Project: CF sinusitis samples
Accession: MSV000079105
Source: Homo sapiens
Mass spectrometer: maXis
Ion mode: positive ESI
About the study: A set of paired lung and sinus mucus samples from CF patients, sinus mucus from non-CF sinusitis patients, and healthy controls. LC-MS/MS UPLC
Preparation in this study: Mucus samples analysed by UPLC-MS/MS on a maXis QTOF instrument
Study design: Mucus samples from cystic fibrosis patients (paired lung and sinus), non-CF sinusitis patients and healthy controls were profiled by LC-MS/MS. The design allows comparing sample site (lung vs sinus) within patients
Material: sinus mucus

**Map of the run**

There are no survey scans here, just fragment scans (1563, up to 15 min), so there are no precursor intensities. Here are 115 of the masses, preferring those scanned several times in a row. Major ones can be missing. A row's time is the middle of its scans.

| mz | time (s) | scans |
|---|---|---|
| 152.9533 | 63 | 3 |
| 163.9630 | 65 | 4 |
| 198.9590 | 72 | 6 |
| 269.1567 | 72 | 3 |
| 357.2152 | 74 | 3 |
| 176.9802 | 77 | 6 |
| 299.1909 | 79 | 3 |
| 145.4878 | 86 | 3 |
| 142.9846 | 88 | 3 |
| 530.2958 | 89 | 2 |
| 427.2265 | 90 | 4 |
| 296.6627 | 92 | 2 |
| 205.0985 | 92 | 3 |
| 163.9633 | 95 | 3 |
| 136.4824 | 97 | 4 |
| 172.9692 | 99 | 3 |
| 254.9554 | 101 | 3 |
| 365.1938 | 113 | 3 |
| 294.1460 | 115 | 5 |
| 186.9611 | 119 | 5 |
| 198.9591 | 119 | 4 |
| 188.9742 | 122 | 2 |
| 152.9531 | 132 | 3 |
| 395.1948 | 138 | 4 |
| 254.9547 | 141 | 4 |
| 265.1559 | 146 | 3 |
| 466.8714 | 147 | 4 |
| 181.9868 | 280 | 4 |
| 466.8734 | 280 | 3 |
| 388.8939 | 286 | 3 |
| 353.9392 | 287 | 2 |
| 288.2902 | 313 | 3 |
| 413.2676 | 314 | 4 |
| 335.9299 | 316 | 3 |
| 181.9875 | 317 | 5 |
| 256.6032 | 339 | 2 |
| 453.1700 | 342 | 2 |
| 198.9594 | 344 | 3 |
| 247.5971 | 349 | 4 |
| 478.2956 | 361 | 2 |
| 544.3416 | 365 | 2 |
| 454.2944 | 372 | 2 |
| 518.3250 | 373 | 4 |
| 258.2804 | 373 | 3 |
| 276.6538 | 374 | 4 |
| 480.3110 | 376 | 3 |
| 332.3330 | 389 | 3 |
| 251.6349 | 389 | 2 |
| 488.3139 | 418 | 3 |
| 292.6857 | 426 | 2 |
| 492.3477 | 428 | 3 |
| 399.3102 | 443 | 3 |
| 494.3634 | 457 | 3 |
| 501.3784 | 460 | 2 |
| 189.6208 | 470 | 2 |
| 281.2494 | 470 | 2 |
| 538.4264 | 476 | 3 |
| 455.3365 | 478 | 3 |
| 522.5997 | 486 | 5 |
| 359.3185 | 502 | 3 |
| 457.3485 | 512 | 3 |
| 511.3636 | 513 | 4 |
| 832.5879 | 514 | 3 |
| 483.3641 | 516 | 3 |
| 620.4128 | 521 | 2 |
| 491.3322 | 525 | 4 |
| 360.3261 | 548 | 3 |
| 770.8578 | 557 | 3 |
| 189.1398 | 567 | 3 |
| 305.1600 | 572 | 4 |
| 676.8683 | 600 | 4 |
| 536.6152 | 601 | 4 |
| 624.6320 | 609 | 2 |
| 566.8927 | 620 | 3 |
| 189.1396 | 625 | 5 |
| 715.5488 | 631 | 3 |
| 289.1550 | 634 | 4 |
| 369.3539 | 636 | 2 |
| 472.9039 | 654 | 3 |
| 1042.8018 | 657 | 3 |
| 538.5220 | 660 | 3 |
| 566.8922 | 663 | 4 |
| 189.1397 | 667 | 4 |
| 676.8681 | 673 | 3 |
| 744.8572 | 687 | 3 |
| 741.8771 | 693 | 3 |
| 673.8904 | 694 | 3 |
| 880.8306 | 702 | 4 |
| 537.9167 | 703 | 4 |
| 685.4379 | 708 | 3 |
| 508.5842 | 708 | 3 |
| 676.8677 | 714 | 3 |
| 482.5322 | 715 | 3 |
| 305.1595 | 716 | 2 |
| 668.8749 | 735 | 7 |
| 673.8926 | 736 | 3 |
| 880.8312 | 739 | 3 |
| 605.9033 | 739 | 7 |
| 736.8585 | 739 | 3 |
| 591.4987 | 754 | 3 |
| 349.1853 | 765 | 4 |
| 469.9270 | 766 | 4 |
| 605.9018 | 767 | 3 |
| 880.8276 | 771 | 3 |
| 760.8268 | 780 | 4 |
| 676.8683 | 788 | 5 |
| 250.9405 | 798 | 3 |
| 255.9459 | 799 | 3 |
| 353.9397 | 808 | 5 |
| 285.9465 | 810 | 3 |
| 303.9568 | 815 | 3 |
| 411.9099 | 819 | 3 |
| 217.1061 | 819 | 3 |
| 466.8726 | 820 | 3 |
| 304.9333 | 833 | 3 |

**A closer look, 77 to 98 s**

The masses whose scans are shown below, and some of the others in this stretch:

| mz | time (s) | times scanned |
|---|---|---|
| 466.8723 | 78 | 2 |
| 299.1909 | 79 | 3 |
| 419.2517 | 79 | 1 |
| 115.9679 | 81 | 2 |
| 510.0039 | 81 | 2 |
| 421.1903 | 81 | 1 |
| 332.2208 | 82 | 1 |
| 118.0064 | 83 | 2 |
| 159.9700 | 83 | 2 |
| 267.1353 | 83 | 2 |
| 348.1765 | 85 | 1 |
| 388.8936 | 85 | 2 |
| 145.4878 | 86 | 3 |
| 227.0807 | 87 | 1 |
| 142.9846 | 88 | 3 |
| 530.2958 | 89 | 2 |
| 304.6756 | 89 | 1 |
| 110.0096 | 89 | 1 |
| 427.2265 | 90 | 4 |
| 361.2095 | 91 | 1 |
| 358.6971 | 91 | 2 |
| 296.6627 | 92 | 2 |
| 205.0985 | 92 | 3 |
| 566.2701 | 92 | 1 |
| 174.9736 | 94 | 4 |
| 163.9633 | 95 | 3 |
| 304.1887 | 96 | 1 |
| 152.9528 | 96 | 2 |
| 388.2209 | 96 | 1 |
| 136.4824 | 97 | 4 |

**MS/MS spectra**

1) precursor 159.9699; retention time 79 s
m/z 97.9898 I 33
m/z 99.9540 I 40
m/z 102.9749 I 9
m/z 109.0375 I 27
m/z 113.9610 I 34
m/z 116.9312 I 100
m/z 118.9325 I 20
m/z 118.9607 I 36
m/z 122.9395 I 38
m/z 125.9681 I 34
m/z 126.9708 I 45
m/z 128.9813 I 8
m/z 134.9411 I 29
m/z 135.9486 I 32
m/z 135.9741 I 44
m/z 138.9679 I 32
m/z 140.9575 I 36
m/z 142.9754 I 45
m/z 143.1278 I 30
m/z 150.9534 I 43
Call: Likely inorganic or metal-containing ion.

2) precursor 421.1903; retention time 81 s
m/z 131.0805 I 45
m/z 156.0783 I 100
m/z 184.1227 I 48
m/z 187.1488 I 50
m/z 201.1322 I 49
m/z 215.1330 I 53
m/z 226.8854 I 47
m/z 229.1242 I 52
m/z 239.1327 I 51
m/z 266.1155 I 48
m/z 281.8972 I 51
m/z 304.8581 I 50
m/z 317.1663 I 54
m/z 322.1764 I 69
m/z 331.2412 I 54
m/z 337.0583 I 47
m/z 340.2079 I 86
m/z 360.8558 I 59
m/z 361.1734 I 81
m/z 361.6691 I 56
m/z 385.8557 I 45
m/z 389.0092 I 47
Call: Peaks explained: 317.1663 C21H21N2O+, 229.1242 C15H17O2+, 156.0783 C6H10N3O2+. Tentative composition C23H25N4O4+. Some main peaks are unassigned, so the spectrum may be mixed.

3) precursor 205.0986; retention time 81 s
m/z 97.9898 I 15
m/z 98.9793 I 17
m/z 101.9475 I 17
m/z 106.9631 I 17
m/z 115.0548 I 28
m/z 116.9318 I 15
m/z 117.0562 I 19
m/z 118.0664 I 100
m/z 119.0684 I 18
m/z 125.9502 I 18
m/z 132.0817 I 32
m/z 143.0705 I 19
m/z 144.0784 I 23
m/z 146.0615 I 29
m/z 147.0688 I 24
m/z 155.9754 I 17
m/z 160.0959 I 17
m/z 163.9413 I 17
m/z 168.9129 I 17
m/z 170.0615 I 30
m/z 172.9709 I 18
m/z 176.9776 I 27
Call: Mass differences fit H2O + NH3 to 170.0615. Tentatively Tryptophan, NC(Cc1c[nH]c2ccccc12)C(=O)O (C11H12N2O2, [M+H]+). Some main peaks are unassigned, so the spectrum may be mixed.

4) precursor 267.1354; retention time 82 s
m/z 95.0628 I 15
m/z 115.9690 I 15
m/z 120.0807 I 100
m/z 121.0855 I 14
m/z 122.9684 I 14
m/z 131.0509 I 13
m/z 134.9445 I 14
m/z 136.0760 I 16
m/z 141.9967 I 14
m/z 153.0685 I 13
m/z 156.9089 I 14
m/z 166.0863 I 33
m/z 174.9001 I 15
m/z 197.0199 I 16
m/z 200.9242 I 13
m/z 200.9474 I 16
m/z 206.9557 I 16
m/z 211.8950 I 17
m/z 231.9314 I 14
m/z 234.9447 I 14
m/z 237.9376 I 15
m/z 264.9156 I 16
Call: Tentative composition C13H19N2O4+. This scan alone may not settle the call. Some main peaks are unassigned, so the spectrum may be mixed.

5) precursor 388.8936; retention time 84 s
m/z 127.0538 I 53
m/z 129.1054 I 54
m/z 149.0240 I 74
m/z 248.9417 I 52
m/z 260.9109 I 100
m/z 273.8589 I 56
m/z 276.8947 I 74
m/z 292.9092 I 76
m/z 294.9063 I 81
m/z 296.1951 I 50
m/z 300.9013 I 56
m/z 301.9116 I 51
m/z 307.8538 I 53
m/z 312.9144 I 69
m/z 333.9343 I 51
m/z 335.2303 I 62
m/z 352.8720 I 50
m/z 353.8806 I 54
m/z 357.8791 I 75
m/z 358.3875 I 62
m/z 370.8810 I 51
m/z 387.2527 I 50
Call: Likely inorganic or metal-containing ion.

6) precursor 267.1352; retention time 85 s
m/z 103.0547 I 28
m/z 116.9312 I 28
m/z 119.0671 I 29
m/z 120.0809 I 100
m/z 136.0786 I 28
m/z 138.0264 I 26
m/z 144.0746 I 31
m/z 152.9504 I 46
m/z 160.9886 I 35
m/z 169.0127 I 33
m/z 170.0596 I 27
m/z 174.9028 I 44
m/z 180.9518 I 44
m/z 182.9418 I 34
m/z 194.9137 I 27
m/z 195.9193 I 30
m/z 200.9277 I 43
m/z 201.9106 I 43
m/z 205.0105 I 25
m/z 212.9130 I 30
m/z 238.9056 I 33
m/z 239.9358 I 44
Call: Tentative composition C13H19N2O4+. This scan alone may not settle the call. Some main peaks are unassigned, so the spectrum may be mixed.

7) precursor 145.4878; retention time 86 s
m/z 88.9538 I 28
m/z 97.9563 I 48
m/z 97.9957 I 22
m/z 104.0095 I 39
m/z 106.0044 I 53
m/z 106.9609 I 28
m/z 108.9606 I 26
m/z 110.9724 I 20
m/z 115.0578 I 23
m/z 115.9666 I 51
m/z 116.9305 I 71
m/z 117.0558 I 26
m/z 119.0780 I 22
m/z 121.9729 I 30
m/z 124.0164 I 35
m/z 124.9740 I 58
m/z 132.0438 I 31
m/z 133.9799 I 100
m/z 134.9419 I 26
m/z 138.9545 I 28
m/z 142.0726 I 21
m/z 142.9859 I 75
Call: Formula: undetermined. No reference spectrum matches.

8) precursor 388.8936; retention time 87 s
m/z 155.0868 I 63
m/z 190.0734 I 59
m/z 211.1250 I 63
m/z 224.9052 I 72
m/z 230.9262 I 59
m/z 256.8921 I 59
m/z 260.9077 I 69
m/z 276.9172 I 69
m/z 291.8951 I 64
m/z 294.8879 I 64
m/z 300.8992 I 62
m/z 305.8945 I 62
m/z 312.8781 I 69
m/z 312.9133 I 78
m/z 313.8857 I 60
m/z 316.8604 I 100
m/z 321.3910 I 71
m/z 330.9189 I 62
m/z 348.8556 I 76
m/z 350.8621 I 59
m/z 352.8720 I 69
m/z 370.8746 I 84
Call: Likely inorganic or metal-containing ion.

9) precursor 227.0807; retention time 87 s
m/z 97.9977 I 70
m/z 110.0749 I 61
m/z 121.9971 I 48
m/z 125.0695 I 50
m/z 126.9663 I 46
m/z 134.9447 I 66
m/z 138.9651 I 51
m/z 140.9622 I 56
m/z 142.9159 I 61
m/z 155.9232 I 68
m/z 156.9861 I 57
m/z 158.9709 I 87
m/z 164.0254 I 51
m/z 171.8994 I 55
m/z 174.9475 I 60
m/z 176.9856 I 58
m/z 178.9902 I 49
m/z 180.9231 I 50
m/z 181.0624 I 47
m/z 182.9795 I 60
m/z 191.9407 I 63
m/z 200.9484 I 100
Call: Comes out with scan 3, and together they fit one molecule, C11H12N2O2, as [M+H]+ there and [M+Na]+ here. That would make the ion C11H12N2NaO2+.

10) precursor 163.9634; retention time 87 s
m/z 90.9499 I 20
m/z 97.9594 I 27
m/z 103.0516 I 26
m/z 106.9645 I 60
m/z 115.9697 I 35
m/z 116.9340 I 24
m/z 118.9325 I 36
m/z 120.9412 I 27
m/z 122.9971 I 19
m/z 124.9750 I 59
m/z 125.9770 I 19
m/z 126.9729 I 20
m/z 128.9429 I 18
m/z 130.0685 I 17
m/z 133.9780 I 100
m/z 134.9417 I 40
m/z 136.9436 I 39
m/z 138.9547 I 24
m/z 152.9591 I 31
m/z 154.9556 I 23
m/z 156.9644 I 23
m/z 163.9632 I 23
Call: Likely inorganic or metal-containing ion.

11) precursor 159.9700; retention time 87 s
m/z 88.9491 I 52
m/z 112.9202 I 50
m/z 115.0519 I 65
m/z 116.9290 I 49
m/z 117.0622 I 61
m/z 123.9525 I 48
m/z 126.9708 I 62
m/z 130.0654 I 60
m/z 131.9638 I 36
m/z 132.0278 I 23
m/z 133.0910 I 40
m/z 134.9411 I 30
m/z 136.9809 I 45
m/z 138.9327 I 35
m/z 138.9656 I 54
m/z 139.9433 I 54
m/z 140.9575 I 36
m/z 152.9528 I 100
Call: Likely inorganic or metal-containing ion.

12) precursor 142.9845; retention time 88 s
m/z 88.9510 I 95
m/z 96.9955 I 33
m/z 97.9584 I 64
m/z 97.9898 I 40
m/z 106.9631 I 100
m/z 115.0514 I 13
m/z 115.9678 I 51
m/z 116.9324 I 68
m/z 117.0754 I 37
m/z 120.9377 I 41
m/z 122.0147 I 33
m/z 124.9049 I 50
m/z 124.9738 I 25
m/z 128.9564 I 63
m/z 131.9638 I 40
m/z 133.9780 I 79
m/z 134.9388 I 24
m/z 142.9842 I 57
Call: Mass differences fit H2O to 124.9738, 2 H2O to 106.9631. Likely formula C2H6O3S2 ([M+H]+, ion C2H7O3S2+). Some main peaks are unassigned, so the spectrum may be mixed.

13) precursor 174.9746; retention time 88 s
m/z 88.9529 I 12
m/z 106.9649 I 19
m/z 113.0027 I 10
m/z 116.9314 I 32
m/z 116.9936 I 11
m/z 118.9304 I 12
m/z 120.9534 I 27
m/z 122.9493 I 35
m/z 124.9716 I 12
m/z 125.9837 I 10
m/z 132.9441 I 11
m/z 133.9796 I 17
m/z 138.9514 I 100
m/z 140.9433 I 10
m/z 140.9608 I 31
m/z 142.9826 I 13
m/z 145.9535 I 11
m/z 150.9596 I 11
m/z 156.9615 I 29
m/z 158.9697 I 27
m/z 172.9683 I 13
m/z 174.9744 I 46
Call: Likely inorganic or metal-containing ion.

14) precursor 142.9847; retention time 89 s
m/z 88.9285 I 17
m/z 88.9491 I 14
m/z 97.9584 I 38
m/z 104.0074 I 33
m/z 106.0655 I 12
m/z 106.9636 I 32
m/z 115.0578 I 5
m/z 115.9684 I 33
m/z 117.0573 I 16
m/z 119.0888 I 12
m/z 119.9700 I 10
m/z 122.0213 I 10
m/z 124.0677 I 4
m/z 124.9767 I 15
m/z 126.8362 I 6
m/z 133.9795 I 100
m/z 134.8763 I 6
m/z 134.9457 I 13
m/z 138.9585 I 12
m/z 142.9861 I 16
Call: Mass differences fit 2 H2O to 106.9636. Ion formula C2H7O3S2+; adduct and structure open. This scan alone may not settle the call. Some main peaks are unassigned, so the spectrum may be mixed.

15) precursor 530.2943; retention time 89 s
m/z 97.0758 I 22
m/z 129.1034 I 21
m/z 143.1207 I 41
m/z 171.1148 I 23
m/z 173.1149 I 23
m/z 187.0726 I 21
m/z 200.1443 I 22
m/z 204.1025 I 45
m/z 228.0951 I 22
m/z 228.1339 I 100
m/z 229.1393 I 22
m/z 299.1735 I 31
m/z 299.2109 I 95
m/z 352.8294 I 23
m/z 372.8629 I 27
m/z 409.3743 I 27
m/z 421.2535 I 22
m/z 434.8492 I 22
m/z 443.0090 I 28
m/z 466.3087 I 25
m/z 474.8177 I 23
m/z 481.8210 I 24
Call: Formula: undetermined. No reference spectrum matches.

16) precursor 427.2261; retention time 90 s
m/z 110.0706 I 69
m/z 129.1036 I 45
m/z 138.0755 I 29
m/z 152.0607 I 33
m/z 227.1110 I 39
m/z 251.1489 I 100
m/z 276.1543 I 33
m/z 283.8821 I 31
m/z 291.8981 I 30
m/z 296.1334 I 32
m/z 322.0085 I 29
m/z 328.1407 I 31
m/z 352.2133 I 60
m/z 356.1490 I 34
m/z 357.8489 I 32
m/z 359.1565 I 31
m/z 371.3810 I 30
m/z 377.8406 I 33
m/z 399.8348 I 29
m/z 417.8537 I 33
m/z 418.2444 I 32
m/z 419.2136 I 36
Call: Formula: undetermined. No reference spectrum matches.

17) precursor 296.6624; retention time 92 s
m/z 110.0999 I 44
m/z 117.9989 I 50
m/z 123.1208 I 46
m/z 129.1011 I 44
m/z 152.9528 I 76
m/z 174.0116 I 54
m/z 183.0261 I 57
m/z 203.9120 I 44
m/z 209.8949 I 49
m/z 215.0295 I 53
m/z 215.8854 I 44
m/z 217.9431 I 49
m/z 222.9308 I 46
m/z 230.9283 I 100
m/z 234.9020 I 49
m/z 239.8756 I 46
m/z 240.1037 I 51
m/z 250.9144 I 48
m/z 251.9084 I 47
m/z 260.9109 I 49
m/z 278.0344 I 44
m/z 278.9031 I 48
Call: Likely inorganic or metal-containing ion.

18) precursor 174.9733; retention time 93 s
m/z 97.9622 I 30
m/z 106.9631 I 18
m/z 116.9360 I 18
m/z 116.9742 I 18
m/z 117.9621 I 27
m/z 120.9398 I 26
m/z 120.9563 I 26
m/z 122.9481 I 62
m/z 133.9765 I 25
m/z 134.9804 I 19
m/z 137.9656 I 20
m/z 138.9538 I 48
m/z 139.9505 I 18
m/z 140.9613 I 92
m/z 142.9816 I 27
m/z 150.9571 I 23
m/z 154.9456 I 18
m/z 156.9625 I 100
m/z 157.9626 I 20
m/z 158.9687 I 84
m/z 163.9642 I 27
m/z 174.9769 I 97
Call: Likely inorganic or metal-containing ion.

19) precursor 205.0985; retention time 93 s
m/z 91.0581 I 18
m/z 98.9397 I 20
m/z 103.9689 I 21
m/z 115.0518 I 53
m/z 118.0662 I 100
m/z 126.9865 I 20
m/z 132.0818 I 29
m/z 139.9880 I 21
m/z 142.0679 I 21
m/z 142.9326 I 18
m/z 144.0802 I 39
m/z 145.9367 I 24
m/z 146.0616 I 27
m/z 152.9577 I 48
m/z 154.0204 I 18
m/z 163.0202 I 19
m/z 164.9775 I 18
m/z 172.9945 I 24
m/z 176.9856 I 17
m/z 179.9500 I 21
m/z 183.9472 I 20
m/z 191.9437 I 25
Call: Fragments: 146.0616 C9H8NO+, 132.0818 C9H10N+, 118.0662 C8H8N+. Tentatively Tryptophan, NC(Cc1c[nH]c2ccccc12)C(=O)O (C11H12N2O2, [M+H]+). Some main peaks are unassigned, so the spectrum may be mixed.

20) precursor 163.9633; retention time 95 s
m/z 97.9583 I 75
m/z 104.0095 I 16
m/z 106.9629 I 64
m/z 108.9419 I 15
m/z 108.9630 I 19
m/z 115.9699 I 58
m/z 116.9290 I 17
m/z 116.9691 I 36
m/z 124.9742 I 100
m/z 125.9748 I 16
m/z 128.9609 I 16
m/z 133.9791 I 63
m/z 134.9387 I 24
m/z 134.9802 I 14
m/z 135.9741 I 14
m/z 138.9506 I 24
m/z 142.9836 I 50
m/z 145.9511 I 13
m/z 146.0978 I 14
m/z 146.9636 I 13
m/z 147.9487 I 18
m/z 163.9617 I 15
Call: Likely inorganic or metal-containing ion.

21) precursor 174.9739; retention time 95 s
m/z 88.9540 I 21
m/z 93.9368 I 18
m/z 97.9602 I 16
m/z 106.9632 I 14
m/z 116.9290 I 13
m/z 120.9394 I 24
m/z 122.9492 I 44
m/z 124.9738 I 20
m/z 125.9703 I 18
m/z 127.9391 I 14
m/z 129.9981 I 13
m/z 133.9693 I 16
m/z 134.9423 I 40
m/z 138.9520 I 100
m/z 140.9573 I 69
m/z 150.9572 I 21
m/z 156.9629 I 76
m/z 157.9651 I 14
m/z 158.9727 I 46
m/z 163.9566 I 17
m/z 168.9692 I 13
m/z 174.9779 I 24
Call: Mass differences fit H2O to 156.9629, 2 H2O to 138.9520. Peaks explained: 156.9629 C2H5O4S2+, 138.9520 C2H3O3S2+. Tentative composition C2H7O5S2+. Some main peaks are unassigned, so the spectrum may be mixed.

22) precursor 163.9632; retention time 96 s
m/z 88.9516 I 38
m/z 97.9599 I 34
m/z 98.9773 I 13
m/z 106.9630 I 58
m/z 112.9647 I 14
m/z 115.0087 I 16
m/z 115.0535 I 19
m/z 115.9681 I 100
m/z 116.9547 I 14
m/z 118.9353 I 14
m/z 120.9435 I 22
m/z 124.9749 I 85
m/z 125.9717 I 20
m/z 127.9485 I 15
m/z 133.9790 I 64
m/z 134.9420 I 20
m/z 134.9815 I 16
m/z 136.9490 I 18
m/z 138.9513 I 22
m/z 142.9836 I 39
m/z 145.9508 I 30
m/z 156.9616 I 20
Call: Likely inorganic or metal-containing ion.

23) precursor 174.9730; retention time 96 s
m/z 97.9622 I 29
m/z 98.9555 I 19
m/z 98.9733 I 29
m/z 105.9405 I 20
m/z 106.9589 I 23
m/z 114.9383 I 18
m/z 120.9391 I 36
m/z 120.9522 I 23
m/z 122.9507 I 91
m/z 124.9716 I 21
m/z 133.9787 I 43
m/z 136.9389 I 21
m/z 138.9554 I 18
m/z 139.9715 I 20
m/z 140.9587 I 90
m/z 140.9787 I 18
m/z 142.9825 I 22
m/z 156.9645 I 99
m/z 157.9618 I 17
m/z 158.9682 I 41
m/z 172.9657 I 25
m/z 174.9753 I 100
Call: Likely inorganic or metal-containing ion.

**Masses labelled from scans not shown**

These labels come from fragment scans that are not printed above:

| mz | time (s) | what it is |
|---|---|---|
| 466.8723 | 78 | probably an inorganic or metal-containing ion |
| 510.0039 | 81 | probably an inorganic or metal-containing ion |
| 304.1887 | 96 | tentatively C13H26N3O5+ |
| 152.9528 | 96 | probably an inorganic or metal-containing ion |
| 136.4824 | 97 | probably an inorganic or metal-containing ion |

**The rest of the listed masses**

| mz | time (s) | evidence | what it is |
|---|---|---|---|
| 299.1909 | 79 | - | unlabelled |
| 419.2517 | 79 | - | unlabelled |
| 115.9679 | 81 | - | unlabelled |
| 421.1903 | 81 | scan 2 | tentatively C23H25N4O4+ (the spectrum may be mixed) |
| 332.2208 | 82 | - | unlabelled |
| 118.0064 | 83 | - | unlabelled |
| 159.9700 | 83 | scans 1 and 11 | probably an inorganic or metal-containing ion |
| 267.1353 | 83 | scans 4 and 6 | tentatively C13H19N2O4+ (the spectrum may be mixed) |
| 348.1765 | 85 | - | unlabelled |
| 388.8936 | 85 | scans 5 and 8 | probably an inorganic or metal-containing ion |
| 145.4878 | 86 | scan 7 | unlabelled |
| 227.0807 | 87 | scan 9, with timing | probably [M+Na]+ of the molecule that gives 205.0985 (tentatively Tryptophan) |
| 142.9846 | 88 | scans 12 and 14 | probably C2H6O3S2 [M+H]+ (the spectrum may be mixed) |
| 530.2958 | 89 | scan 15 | unlabelled |
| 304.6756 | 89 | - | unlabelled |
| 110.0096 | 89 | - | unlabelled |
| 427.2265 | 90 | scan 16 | unlabelled |
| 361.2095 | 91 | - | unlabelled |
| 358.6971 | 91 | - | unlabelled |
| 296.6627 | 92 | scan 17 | probably an inorganic or metal-containing ion |
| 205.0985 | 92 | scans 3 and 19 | tentatively Tryptophan, C11H12N2O2 [M+H]+ (the spectrum may be mixed) |
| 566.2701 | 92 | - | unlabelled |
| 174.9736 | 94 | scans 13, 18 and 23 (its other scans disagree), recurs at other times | probably an inorganic or metal-containing ion (perhaps background, or a peak's tail) |
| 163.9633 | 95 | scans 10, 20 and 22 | probably an inorganic or metal-containing ion |
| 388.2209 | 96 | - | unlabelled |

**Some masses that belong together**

- At 92 s, 2 masses probably come from one molecule, tentatively Tryptophan (C11H12N2O2): 205.0985 [M+H]+ and 227.0807 [M+Na]+.